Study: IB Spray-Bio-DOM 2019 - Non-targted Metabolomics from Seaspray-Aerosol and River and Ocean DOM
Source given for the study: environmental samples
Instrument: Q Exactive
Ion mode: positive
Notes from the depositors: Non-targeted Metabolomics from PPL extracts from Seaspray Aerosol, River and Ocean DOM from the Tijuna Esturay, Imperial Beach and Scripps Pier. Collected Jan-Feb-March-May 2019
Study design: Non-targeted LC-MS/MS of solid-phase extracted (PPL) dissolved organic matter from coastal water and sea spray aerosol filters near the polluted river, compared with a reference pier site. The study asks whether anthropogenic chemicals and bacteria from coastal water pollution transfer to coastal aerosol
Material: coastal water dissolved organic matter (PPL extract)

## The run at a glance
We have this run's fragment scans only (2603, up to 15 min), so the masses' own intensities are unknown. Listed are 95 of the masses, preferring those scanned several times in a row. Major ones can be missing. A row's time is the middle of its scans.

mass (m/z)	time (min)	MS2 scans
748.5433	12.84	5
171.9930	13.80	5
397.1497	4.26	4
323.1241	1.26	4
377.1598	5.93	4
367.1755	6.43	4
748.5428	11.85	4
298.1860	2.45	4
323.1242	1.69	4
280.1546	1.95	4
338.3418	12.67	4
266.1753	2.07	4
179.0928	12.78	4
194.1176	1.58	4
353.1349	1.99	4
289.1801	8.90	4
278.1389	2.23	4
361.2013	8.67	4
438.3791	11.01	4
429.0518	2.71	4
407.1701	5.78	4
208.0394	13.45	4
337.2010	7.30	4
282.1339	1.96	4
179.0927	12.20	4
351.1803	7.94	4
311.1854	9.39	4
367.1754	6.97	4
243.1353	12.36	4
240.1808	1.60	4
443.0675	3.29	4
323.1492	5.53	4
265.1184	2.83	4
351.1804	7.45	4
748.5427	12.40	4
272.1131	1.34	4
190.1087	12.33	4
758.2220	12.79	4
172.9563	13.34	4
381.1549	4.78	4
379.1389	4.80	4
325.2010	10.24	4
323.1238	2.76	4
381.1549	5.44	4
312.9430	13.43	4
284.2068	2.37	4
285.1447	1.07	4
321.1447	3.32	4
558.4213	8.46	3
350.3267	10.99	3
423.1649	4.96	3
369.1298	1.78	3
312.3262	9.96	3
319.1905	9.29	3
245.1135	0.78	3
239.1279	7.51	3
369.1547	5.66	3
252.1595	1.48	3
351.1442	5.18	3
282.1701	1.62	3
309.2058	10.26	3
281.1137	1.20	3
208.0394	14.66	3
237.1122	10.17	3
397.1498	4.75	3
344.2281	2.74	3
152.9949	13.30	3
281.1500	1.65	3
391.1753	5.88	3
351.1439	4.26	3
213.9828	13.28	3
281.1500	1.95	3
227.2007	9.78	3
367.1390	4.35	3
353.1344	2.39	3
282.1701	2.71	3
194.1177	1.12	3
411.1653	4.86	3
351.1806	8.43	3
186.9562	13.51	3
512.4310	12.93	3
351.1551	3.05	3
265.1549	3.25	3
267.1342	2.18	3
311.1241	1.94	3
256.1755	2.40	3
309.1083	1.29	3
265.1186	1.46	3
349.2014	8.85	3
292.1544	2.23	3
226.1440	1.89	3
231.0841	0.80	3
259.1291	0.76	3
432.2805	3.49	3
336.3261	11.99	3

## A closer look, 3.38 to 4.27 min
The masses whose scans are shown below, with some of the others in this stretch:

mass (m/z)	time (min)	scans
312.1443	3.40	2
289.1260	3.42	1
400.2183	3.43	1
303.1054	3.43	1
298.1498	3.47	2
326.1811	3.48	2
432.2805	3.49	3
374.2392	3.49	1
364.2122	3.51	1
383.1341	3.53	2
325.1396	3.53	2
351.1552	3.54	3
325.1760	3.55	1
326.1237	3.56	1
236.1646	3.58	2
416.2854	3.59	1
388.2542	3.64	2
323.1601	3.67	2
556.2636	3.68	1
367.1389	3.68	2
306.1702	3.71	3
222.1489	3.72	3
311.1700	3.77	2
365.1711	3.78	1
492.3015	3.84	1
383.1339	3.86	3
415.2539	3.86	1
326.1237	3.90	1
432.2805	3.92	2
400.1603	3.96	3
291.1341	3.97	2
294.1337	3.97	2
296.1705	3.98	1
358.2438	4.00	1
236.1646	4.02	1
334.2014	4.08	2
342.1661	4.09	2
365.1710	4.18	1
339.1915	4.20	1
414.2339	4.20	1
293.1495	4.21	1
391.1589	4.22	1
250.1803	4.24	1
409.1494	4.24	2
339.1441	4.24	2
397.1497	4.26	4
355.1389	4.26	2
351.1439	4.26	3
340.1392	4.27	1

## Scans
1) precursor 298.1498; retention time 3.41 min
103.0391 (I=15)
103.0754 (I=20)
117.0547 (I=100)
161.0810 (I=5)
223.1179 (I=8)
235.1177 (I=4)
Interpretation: [M+NH4]+ of C11H20O8; best candidate, uncertain: COC(=O)COCCOCCOCCOCC(=O)O. (p = 0.57). Class: Carboxylic acids and derivatives.
Peak assignments: m/z 103.0391 C4H7O3+ (C7H17NO5 lost); m/z 103.0754 C5H11O2+ (C6H13NO6 lost); m/z 117.0547 C5H9O3+ (C6H15NO5 lost); m/z 161.0810 C7H13O4+ (C4H11NO4 lost); m/z 223.1179 C9H19O6+ (C2H5NO2 lost); m/z 235.1177 C10H19O6+ (CH5NO2 lost)
Chance of each structure for C11H20O8 [M+NH4]+: COC(=O)COCCOCCOCCOCC(=O)O, p=0.57; something else, p=0.43

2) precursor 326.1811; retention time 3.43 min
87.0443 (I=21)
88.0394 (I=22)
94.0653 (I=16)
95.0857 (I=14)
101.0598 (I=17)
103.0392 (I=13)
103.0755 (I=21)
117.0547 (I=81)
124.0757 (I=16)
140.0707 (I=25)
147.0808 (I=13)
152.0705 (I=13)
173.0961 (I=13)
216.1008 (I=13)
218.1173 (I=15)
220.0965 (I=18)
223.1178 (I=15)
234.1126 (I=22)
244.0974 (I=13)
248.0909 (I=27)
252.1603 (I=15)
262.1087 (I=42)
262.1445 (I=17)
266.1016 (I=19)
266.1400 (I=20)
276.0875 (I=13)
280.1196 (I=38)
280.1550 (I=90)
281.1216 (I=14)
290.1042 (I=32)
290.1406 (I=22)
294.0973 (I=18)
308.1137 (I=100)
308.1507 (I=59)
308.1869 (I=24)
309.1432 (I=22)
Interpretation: Tentative composition C13H28NO8+. This scan alone may not settle the call.

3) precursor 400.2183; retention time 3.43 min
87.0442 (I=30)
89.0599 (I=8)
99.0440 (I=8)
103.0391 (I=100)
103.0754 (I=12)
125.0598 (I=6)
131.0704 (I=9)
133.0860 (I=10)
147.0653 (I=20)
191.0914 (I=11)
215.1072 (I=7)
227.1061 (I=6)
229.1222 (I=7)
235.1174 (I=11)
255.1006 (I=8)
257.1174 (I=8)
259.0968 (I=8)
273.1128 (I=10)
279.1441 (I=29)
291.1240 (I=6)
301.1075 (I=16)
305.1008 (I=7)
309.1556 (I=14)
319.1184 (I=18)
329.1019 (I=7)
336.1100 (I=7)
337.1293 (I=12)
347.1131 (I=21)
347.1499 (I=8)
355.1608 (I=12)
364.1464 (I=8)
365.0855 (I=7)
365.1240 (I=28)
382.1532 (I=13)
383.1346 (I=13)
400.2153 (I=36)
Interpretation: Likely formula C16H30O10 ([M+NH4]+, ion C16H34NO10+). (p = 0.81).
Peak assignments: m/z 87.0442 C4H7O2+; m/z 89.0599 C4H9O2+; m/z 99.0440 C5H7O2+; m/z 103.0391 C4H7O3+; m/z 103.0754 C5H11O2+; m/z 125.0598 C7H9O2+; m/z 131.0704 C6H11O3+; m/z 133.0860 C6H13O3+; m/z 147.0653 C6H11O4+; m/z 191.0914 C8H15O5+; m/z 215.1072 C14H15O2+; m/z 235.1174 C10H19O6+ (C6H15NO4 lost); m/z 279.1441 C12H23O7+ (C4H11NO3 lost); m/z 355.1608 C14H27O10+ (C2H7N lost); m/z 400.2153 precursor
Chance of each structure for C16H30O10 [M+NH4]+: CCOC(=O)COCCOCCOCCOCCOCCOCC(=O)O (in silico), p=0.14; COC(=O)CCOCCOCCOCCOCCOCCOCC(=O)O, p=0.05; something else, p=0.81

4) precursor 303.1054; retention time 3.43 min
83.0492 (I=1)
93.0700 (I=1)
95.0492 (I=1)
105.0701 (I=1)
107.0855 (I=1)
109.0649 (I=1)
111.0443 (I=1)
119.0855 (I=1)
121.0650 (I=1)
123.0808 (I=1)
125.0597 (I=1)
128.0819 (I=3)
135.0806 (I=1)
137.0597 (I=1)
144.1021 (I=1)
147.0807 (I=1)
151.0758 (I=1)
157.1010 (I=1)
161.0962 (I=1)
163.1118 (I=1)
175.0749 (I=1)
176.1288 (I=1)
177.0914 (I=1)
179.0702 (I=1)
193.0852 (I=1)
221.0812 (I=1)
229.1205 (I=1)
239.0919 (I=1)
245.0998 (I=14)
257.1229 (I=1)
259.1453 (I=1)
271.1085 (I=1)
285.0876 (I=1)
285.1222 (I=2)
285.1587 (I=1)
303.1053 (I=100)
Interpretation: Comes out with scan 1, and the two masses fit one molecule, C11H20O8, as [M+NH4]+ there and [M+Na]+ here. So this ion is probably C11H20NaO8+.
Peak assignments: m/z 83.0492 C5H7O+; m/z 93.0700 C7H9+; m/z 95.0492 C6H7O+; m/z 105.0701 C8H9+; m/z 107.0855 C8H11+; m/z 109.0649 C7H9O+; m/z 111.0443 C6H7O2+; m/z 119.0855 C9H11+; m/z 121.0650 C8H9O+; m/z 123.0808 C8H11O+; m/z 125.0597 C7H9O2+; m/z 135.0806 C9H11O+; m/z 137.0597 C8H9O2+; m/z 147.0807 C10H11O+; m/z 151.0758 C9H11O2+; m/z 161.0962 C11H13O+; m/z 179.0702 C10H11O3+; m/z 245.0998 C9H18NaO6+ (C2H2O2 lost); m/z 303.1053 precursor

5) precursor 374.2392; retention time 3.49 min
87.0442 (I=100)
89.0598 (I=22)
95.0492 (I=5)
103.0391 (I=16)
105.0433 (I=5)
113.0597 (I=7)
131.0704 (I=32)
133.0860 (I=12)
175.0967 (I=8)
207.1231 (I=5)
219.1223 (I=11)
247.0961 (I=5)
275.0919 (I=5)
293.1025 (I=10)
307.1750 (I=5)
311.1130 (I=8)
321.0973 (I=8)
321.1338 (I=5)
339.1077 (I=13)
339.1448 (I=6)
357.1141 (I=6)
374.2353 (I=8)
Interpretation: Likely formula C15H32O9 ([M+NH4]+, ion C15H36NO9+). This scan alone may not settle the call. (p = 0.87).
Peak assignments: m/z 87.0442 C4H7O2+; m/z 89.0598 C4H9O2+; m/z 95.0492 C6H7O+; m/z 103.0391 C4H7O3+; m/z 113.0597 C6H9O2+; m/z 131.0704 C6H11O3+; m/z 133.0860 C6H13O3+; m/z 175.0967 C8H15O4+; m/z 307.1750 C14H27O7+; m/z 374.2353 precursor
Chance of each structure for C15H32O9 [M+NH4]+: OCCOCCOCCOCCOCCOCCOCC(O)CO, p=0.13; something else, p=0.87

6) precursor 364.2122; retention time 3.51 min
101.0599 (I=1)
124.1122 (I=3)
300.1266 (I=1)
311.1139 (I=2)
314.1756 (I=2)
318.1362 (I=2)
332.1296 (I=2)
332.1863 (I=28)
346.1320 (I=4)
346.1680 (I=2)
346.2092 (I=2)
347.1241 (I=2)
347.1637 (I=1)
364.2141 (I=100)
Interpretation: Tentative composition C20H30NO5+. (p = 0.81).
Peak assignments: m/z 101.0599 C5H9O2+; m/z 124.1122 C8H14N+; m/z 314.1756 C19H24NO3+; m/z 332.1863 C19H26NO4+ (CH4O lost); m/z 364.2141 precursor

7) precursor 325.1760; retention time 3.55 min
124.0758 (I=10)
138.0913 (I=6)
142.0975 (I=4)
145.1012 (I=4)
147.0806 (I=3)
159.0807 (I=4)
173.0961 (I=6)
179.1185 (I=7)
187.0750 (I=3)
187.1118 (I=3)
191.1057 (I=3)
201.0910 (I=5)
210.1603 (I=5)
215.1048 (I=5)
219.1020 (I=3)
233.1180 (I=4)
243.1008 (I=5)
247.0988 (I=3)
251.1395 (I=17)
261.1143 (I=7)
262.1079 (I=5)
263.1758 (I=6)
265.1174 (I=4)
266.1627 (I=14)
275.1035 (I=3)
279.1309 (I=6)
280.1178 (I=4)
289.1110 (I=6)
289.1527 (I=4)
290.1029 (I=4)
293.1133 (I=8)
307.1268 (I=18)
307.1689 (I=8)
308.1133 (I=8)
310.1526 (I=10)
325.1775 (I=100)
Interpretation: Tentative composition C16H25N2O5+. (p = 0.69).
Peak assignments: m/z 124.0758 C7H10NO+; m/z 138.0913 C8H12NO+ (C8H13NO4 lost); m/z 145.1012 C11H13+ (C5H12N2O5 lost); m/z 147.0806 C10H11O+ (C6H14N2O4 lost); m/z 159.0807 C11H11O+ (C5H14N2O4 lost); m/z 173.0961 C12H13O+ (C4H12N2O4 lost); m/z 179.1185 C10H15N2O+ (C6H10O4 lost); m/z 187.1118 C13H15O+ (C3H10N2O4 lost); m/z 201.0910 C13H13O2+; m/z 219.1020 C13H15O3+ (C3H10N2O2 lost); m/z 233.1180 C14H17O3+ (C2H8N2O2 lost); m/z 243.1008 C15H15O3+; m/z 251.1395 C13H19N2O3+ (C3H6O2 lost); m/z 262.1079 C14H16NO4+; m/z 263.1758 C15H23N2O2+ (CH2O3 lost); m/z 266.1627 C14H22N2O3+•; m/z 280.1178 C14H18NO5+ (C2H7N lost); m/z 310.1526 C15H22N2O5+•; m/z 325.1775 precursor

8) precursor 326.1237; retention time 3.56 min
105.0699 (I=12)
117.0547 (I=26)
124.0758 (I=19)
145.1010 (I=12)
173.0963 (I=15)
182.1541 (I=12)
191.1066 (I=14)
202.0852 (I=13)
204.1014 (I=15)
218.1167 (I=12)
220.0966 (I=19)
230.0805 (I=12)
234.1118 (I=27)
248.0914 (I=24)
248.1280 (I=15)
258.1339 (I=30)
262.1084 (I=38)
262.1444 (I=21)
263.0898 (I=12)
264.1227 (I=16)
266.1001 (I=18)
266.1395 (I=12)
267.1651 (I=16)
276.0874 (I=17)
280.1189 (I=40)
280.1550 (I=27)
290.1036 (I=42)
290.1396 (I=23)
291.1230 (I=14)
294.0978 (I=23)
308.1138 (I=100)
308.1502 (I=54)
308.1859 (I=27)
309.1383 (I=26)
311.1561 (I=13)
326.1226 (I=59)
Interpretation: Likely formula C15H19NO7 ([M+H]+, ion C15H20NO7+). (p = 0.88).
Peak assignments: m/z 105.0699 C8H9+; m/z 117.0547 C5H9O3+; m/z 124.0758 C7H10NO+; m/z 145.1010 C11H13+ (C4H7NO7 lost); m/z 173.0963 C12H13O+ (C3H7NO6 lost); m/z 191.1066 C12H15O2+ (C3H5NO5 lost); m/z 204.1014 C12H14NO2+ (C3H6O5 lost); m/z 218.1167 C13H16NO2+ (C2H4O5 lost); m/z 220.0966 C12H14NO3+ (C3H6O4 lost); m/z 230.0805 C13H12NO3+; m/z 234.1118 C13H16NO3+ (C2H4O4 lost); m/z 248.0914 C13H14NO4+ (C2H6O3 lost); m/z 248.1280 C14H18NO3+ (CH2O4 lost); m/z 262.1084 C14H16NO4+ (CH2O2 + H2O lost); m/z 264.1227 C14H18NO4+ (CH2O3 lost); m/z 276.0874 C14H14NO5+; m/z 280.1189 C14H18NO5+ (CH2O2 lost); m/z 294.0978 C14H16NO6+ (CH4O lost); m/z 308.1138 C15H18NO6+ (H2O lost); m/z 326.1226 precursor

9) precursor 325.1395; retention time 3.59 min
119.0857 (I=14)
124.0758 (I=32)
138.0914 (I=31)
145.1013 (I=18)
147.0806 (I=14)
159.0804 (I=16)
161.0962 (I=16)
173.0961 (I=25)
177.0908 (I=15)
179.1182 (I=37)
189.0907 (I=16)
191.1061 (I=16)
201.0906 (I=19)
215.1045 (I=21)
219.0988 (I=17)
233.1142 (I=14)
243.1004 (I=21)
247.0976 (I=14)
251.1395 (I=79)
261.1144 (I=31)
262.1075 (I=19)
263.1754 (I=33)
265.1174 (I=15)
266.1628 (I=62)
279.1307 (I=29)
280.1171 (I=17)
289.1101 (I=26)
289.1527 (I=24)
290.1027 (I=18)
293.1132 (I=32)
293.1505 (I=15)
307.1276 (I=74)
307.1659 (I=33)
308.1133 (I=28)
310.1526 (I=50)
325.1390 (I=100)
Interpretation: Tentative composition C15H21N2O6+. (p = 0.52).
Peak assignments: m/z 119.0857 C9H11+; m/z 124.0758 C7H10NO+; m/z 138.0914 C8H12NO+ (C7H9NO5 lost); m/z 145.1013 C11H13+ (C4H8N2O6 lost); m/z 147.0806 C10H11O+ (C5H10N2O5 lost); m/z 159.0804 C11H11O+ (C4H10N2O5 lost); m/z 161.0962 C11H13O+ (C4H8N2O5 lost); m/z 173.0961 C12H13O+ (C3H8N2O5 lost); m/z 177.0908 C11H13O2+ (C4H8N2O4 lost); m/z 179.1182 C10H15N2O+ (C5H6O5 lost); m/z 189.0907 C12H13O2+ (C3H8N2O4 lost); m/z 191.1061 C12H15O2+ (C3H6N2O4 lost); m/z 201.0906 C13H13O2+ (C2H8N2O4 lost); m/z 233.1142 C9H17N2O5+ (C6H4O lost); m/z 247.0976 C14H15O4+ (CH6N2O2 lost); m/z 251.1395 C13H19N2O3+ (C2H2O3 lost); m/z 262.1075 C14H16NO4+ (CH5NO2 lost); m/z 280.1171 C14H18NO5+ (CH3NO lost); m/z 290.1027 C15H16NO5+ (H2O + NH3 lost); m/z 293.1132 C14H17N2O5+ (CH4O lost); m/z 308.1133 C15H18NO6+ (NH3 lost); m/z 325.1390 precursor

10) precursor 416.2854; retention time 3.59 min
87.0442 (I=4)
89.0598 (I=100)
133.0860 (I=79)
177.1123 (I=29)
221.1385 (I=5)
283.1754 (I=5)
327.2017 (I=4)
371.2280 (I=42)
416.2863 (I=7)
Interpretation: Likely formula C18H38O9 ([M+NH4]+, ion C18H42NO9+). (p = 0.84).
Peak assignments: m/z 87.0442 C4H7O2+; m/z 89.0598 C4H9O2+; m/z 133.0860 C6H13O3+; m/z 177.1123 C8H17O4+; m/z 221.1385 C10H21O5+; m/z 283.1754 C12H27O7+ (C6H15NO2 lost); m/z 327.2017 C14H31O8+ (C4H11NO lost); m/z 371.2280 C16H35O9+ (C2H7N lost); m/z 416.2863 precursor
Chance of each structure for C18H38O9 [M+NH4]+: 3,6,9,12,15,18,21,24-octaoxahexacosan-1-ol, CCOCCOCCOCCOCCOCCOCCOCCOCCO, p=0.41; something else, p=0.59

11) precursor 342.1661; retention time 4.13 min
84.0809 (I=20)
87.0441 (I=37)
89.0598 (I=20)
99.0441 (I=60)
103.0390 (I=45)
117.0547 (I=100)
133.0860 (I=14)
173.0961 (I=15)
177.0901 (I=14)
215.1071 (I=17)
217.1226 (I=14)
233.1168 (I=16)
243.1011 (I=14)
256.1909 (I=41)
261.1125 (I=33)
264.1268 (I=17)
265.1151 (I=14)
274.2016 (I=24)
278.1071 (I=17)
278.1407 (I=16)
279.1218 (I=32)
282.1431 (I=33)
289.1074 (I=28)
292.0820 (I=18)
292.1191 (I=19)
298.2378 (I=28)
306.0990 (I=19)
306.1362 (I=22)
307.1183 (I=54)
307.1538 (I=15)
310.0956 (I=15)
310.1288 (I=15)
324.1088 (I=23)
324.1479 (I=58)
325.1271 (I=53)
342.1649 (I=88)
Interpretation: Tentative composition C15H24N3O6+. This scan alone may not settle the call.

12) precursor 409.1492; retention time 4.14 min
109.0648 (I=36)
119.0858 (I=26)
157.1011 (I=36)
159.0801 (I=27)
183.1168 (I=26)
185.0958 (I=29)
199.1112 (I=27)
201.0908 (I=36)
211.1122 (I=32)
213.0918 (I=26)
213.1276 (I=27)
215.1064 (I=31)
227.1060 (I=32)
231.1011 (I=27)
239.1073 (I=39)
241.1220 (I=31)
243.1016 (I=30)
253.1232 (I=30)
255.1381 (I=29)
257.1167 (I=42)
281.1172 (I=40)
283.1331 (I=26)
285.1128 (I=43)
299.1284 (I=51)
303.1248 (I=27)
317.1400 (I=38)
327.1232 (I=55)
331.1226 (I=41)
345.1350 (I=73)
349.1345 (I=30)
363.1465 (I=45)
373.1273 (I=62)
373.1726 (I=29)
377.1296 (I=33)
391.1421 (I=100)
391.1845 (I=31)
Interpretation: The ion is C20H25O9+. (p = 1.00).
Peak assignments: m/z 109.0648 C7H9O+; m/z 119.0858 C9H11+; m/z 157.1011 C12H13+; m/z 159.0801 C11H11O+; m/z 183.1168 C14H15+; m/z 185.0958 C13H13O+; m/z 199.1112 C14H15O+; m/z 201.0908 C13H13O2+; m/z 211.1122 C15H15O+ (C5H10O8 lost); m/z 213.0918 C14H13O2+ (C6H12O7 lost); m/z 213.1276 C15H17O+ (C5H8O8 lost); m/z 215.1064 C14H15O2+ (C6H10O7 lost); m/z 227.1060 C15H15O2+ (C5H10O7 lost); m/z 231.1011 C14H15O3+ (C6H10O6 lost); m/z 239.1073 C16H15O2+ (C4H10O7 lost); m/z 241.1220 C16H17O2+ (C4H8O7 lost); m/z 243.1016 C15H15O3+ (C5H10O6 lost); m/z 253.1232 C17H17O2+ (C3H8O7 lost); m/z 255.1381 C17H19O2+ (C3H6O7 lost); m/z 257.1167 C16H17O3+ (C4H8O6 lost); m/z 281.1172 C18H17O3+; m/z 283.1331 C18H19O3+ (C2H6O6 lost); m/z 285.1128 C17H17O4+ (C3H8O5 lost); m/z 299.1284 C18H19O4+ (C2H6O5 lost); m/z 327.1232 C19H19O5+; m/z 373.1273 C20H21O7+ (2 H2O lost)

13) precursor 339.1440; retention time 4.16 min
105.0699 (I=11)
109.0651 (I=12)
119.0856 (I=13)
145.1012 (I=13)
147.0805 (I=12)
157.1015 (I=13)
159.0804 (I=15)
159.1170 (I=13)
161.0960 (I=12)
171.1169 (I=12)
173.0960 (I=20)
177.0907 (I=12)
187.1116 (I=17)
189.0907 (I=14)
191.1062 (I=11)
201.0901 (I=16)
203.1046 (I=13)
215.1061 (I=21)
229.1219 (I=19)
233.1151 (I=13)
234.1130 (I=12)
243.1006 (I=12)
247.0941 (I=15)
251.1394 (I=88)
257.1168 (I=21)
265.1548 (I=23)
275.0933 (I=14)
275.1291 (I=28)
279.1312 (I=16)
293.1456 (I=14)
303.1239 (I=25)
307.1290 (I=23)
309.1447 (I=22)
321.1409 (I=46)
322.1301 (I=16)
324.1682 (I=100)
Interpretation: Likely formula C17H22O7 ([M+H]+, ion C17H23O7+).

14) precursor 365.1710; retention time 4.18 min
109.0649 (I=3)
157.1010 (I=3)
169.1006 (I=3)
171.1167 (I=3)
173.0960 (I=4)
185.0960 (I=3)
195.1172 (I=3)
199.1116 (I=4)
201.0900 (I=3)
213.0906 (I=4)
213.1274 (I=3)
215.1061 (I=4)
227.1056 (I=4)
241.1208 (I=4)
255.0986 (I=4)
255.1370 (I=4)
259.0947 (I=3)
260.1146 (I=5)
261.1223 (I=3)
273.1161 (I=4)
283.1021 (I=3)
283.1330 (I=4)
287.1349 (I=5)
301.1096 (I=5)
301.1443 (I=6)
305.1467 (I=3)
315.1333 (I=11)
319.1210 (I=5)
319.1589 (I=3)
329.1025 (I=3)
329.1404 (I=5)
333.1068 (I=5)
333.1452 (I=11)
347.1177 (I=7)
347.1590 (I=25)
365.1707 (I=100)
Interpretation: Tentative composition C18H25N2O6+. This scan alone may not settle the call.

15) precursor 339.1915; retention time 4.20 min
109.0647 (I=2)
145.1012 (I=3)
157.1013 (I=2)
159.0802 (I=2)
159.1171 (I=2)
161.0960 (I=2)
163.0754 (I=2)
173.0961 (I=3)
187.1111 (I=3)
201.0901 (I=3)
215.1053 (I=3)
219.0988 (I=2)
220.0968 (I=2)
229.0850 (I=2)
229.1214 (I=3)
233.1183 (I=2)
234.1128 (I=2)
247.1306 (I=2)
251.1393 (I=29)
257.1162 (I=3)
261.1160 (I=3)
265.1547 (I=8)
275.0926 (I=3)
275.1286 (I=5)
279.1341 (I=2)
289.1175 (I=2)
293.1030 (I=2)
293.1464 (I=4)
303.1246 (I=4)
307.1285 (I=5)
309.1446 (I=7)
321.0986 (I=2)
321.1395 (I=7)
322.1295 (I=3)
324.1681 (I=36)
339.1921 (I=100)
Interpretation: Tentative composition C17H27N2O5+. This scan alone may not settle the call. (p = 0.77).
Peak assignments: m/z 109.0647 C7H9O+; m/z 145.1012 C11H13+ (C6H14N2O5 lost); m/z 157.1013 C12H13+ (C5H14N2O5 lost); m/z 159.0802 C11H11O+ (C6H16N2O4 lost); m/z 159.1171 C12H15+ (C5H12N2O5 lost); m/z 161.0960 C11H13O+ (C6H14N2O4 lost); m/z 163.0754 C10H11O2+ (C7H16N2O3 lost); m/z 173.0961 C12H13O+ (C5H14N2O4 lost); m/z 187.1111 C13H15O+ (C4H12N2O4 lost); m/z 220.0968 C12H14NO3+ (C5H13NO2 lost); m/z 229.1214 C15H17O2+; m/z 234.1128 C13H16NO3+ (C4H11NO2 lost); m/z 251.1393 C13H19N2O3+ (C4H8O2 lost); m/z 265.1547 C14H21N2O3+ (C3H6O2 lost); m/z 275.1286 C16H19O4+; m/z 279.1341 C14H19N2O4+ (C3H8O lost); m/z 309.1446 C15H21N2O5+ (C2H6 lost); m/z 324.1681 C16H24N2O5+•; m/z 339.1921 precursor

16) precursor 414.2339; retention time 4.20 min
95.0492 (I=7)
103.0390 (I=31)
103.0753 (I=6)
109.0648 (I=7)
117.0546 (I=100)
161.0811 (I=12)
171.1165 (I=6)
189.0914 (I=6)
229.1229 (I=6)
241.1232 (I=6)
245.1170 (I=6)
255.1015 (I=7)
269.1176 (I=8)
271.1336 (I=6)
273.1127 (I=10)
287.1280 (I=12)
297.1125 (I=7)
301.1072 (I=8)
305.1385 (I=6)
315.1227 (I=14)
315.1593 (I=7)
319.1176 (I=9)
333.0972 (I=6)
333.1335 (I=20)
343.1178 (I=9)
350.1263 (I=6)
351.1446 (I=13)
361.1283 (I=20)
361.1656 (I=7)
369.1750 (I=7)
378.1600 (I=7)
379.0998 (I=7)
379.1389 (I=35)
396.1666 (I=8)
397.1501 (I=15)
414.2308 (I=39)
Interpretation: Tentatively COC(=O)CCOCCOCCOCCOCCOCCOCC(=O)OC or a related isomer (C17H32O10, [M+NH4]+). (p = 0.51).
Peak assignments: m/z 95.0492 C6H7O+; m/z 103.0390 C4H7O3+; m/z 103.0753 C5H11O2+; m/z 109.0648 C7H9O+; m/z 117.0546 C5H9O3+; m/z 161.0811 C7H13O4+; m/z 171.1165 C13H15+; m/z 189.0914 C12H13O2+; m/z 369.1750 C15H29O10+ (C2H7N lost); m/z 414.2308 precursor
Chance of each structure for C17H32O10 [M+NH4]+: COC(=O)CCOCCOCCOCCOCCOCCOCC(=O)OC, p=0.27; COC(=O)CCOCCOCCOCCOCCOCCOCCC(=O)O, p=0.05; something else, p=0.68

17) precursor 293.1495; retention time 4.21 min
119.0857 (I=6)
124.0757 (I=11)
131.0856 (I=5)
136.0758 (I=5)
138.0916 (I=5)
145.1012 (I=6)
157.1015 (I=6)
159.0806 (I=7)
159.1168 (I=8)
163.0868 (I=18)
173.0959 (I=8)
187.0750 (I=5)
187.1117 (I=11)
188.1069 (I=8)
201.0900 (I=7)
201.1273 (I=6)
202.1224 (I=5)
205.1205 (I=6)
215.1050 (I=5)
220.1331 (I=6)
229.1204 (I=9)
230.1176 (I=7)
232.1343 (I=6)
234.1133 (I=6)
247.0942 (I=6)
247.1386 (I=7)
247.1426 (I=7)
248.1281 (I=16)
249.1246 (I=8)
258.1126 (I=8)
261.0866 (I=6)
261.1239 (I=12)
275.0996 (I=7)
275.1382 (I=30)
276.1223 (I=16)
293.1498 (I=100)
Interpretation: The ion is C15H21N2O4+. (p = 0.99).
Peak assignments: m/z 119.0857 C9H11+ (C6H10N2O4 lost); m/z 124.0757 C7H10NO+ (C8H11NO3 lost); m/z 131.0856 C10H11+ (C5H10N2O4 lost); m/z 136.0758 C8H10NO+ (C7H11NO3 lost); m/z 138.0916 C8H12NO+ (C7H9NO3 lost); m/z 145.1012 C11H13+ (C4H8N2O4 lost); m/z 157.1015 C12H13+ (C3H8N2O4 lost); m/z 159.0806 C11H11O+ (C4H10N2O3 lost); m/z 159.1168 C12H15+ (C3H6N2O4 lost); m/z 163.0868 C9H11N2O+ (C6H10O3 lost); m/z 173.0959 C12H13O+ (C3H8N2O3 lost); m/z 187.0750 C12H11O2+ (C3H10N2O2 lost); m/z 187.1117 C13H15O+ (C2H6N2O3 lost); m/z 188.1069 C12H14NO+ (C3H7NO3 lost); m/z 201.1273 C14H17O+ (CH4N2O3 lost); m/z 202.1224 C13H16NO+ (C2H5NO3 lost); m/z 220.1331 C13H18NO2+ (C2H3NO2 lost); m/z 230.1176 C14H16NO2+ (CH5NO2 lost); m/z 234.1133 C13H16NO3+ (C2H5NO lost); m/z 248.1281 C14H18NO3+ (CH3NO lost); m/z 258.1126 C15H16NO3+ (H2O + NH3 lost); m/z 261.1239 C14H17N2O3+ (CH4O lost); m/z 276.1223 C15H18NO4+ (NH3 lost); m/z 293.1498 precursor
Chance of each structure for C15H20N2O4 [M+H]+: Bripiodionen, CC(C)C1OC(=C2C(=O)C(CC(N)=O)N=C2O)C=CC1C, p=0.08; Epiderstatin, CC1CC(C)C(O)=NC1=CC(=O)CC1CC(=O)N=C(O)C1, p=0.08; something else, p=0.84

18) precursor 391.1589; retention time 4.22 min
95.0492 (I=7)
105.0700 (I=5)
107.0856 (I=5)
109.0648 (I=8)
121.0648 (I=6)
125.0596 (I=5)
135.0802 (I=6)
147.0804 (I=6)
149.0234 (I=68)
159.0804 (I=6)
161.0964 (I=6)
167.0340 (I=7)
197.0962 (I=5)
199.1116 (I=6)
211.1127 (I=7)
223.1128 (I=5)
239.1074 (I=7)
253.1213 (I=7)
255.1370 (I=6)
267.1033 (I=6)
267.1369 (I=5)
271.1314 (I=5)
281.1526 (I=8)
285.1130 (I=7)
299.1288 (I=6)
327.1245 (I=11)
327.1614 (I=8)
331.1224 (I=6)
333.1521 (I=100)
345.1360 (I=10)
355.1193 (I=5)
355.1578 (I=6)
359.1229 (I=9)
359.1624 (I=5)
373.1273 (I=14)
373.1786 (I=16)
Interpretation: By mass alone: 135.0802 C9H11O+, 125.0596 C7H9O2+, 121.0648 C8H9O+, 109.0648 C7H9O+, 107.0856 C8H11+, 105.0700 C8H9+, 95.0492 C6H7O+.

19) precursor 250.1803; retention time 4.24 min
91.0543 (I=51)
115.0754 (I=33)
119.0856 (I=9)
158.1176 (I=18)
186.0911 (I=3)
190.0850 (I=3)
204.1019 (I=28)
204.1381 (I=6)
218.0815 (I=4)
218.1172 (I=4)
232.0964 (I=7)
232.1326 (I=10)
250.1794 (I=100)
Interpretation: Likely formula C15H24NO2 ([M]+, ion C15H24NO2+). (p = 0.73).
Peak assignments: m/z 91.0543 C7H7+ (C8H17NO2 lost); m/z 115.0754 C6H11O2+ (C9H13N lost); m/z 119.0856 C9H11+ (C6H13NO2 lost); m/z 158.1176 C8H16NO2+ (C7H8 lost); m/z 204.1381 C13H18NO+ (C2H6O lost); m/z 250.1794 precursor
Chance of each structure for C15H24NO2 [M]+: COC(=O)CCCC[N+](C)(C)Cc1ccccc1 (in silico), p=0.08; C[N+](C)(CCCCCC(=O)O)Cc1ccccc1 (in silico), p=0.03; benzyl-dimethyl-(3-propanoyloxypropyl)azanium, CCC(=O)OCCC[N+](C)(C)Cc1ccccc1, p=0.03; something else, p=0.86

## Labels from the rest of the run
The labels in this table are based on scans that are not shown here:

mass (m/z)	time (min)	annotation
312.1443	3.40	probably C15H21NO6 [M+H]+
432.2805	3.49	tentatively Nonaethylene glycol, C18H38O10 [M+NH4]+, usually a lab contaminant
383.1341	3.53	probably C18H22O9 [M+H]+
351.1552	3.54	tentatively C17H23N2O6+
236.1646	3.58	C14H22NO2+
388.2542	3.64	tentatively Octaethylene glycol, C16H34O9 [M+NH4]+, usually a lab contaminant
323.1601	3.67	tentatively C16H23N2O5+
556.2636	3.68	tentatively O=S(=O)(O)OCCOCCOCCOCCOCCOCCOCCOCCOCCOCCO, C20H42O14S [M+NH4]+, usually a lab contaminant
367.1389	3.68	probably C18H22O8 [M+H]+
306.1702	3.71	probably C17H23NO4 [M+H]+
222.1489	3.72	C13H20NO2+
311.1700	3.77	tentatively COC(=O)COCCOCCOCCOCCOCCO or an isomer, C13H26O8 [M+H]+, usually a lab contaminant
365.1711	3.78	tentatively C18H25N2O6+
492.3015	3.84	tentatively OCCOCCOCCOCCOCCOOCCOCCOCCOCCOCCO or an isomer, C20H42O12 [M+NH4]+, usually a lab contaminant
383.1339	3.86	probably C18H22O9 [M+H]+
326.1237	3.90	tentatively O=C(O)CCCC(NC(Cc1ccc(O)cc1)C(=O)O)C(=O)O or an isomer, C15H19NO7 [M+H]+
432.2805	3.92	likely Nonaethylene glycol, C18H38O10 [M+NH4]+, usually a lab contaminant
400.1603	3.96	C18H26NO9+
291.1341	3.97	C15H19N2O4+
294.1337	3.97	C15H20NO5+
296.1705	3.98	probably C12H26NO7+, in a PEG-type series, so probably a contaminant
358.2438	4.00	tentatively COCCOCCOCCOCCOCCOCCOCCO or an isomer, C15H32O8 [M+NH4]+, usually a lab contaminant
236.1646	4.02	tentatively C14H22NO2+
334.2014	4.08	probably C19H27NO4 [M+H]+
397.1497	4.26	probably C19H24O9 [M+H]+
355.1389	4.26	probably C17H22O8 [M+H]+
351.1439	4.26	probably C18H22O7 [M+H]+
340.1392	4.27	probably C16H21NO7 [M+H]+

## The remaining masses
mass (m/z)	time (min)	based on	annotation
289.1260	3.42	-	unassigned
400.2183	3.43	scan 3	probably C16H30O10 [M+NH4]+
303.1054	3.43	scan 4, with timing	probably [M+Na]+ of the molecule that gives 298.1498 (tentatively COC(=O)COCCOCCOCCOCC(=O)O), usually a lab contaminant
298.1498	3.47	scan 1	tentatively COC(=O)COCCOCCOCCOCC(=O)O, C11H20O8 [M+NH4]+, usually a lab contaminant
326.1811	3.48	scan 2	tentatively C13H28NO8+
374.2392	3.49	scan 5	probably C15H32O9 [M+NH4]+
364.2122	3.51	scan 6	tentatively C20H30NO5+
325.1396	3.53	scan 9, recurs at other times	tentatively C15H21N2O6+ (perhaps background, or a peak's tail)
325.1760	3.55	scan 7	tentatively C16H25N2O5+
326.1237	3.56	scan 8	probably C15H19NO7 [M+H]+
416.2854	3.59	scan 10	probably C18H38O9 [M+NH4]+, in a PEG-type series, so probably a contaminant
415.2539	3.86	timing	probably [M+H]+ of the molecule that gives 432.2805 (likely Nonaethylene glycol), usually a lab contaminant
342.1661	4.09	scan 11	tentatively C15H24N3O6+
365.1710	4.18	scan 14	tentatively C18H25N2O6+
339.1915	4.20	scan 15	tentatively C17H27N2O5+
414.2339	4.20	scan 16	tentatively COC(=O)CCOCCOCCOCCOCCOCCOCC(=O)OC or an isomer, C17H32O10 [M+NH4]+, usually a lab contaminant
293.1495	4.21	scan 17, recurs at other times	C15H21N2O4+ (perhaps background, or a peak's tail)
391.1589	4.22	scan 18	unassigned
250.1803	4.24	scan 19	probably C15H24NO2 [M]+
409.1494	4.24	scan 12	C20H25O9+
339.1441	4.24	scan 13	probably C17H22O7 [M+H]+

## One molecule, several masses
- At 3.47 min, 2 masses probably come from one molecule, tentatively COC(=O)COCCOCCOCCOCC(=O)O (C11H20O8), usually a lab contaminant: 298.1498 [M+NH4]+ and 303.1054 [M+Na]+.
- At 3.92 min, 2 masses probably come from one molecule, likely Nonaethylene glycol (C18H38O10), usually a lab contaminant: 432.2805 [M+NH4]+ and 415.2539 [M+H]+.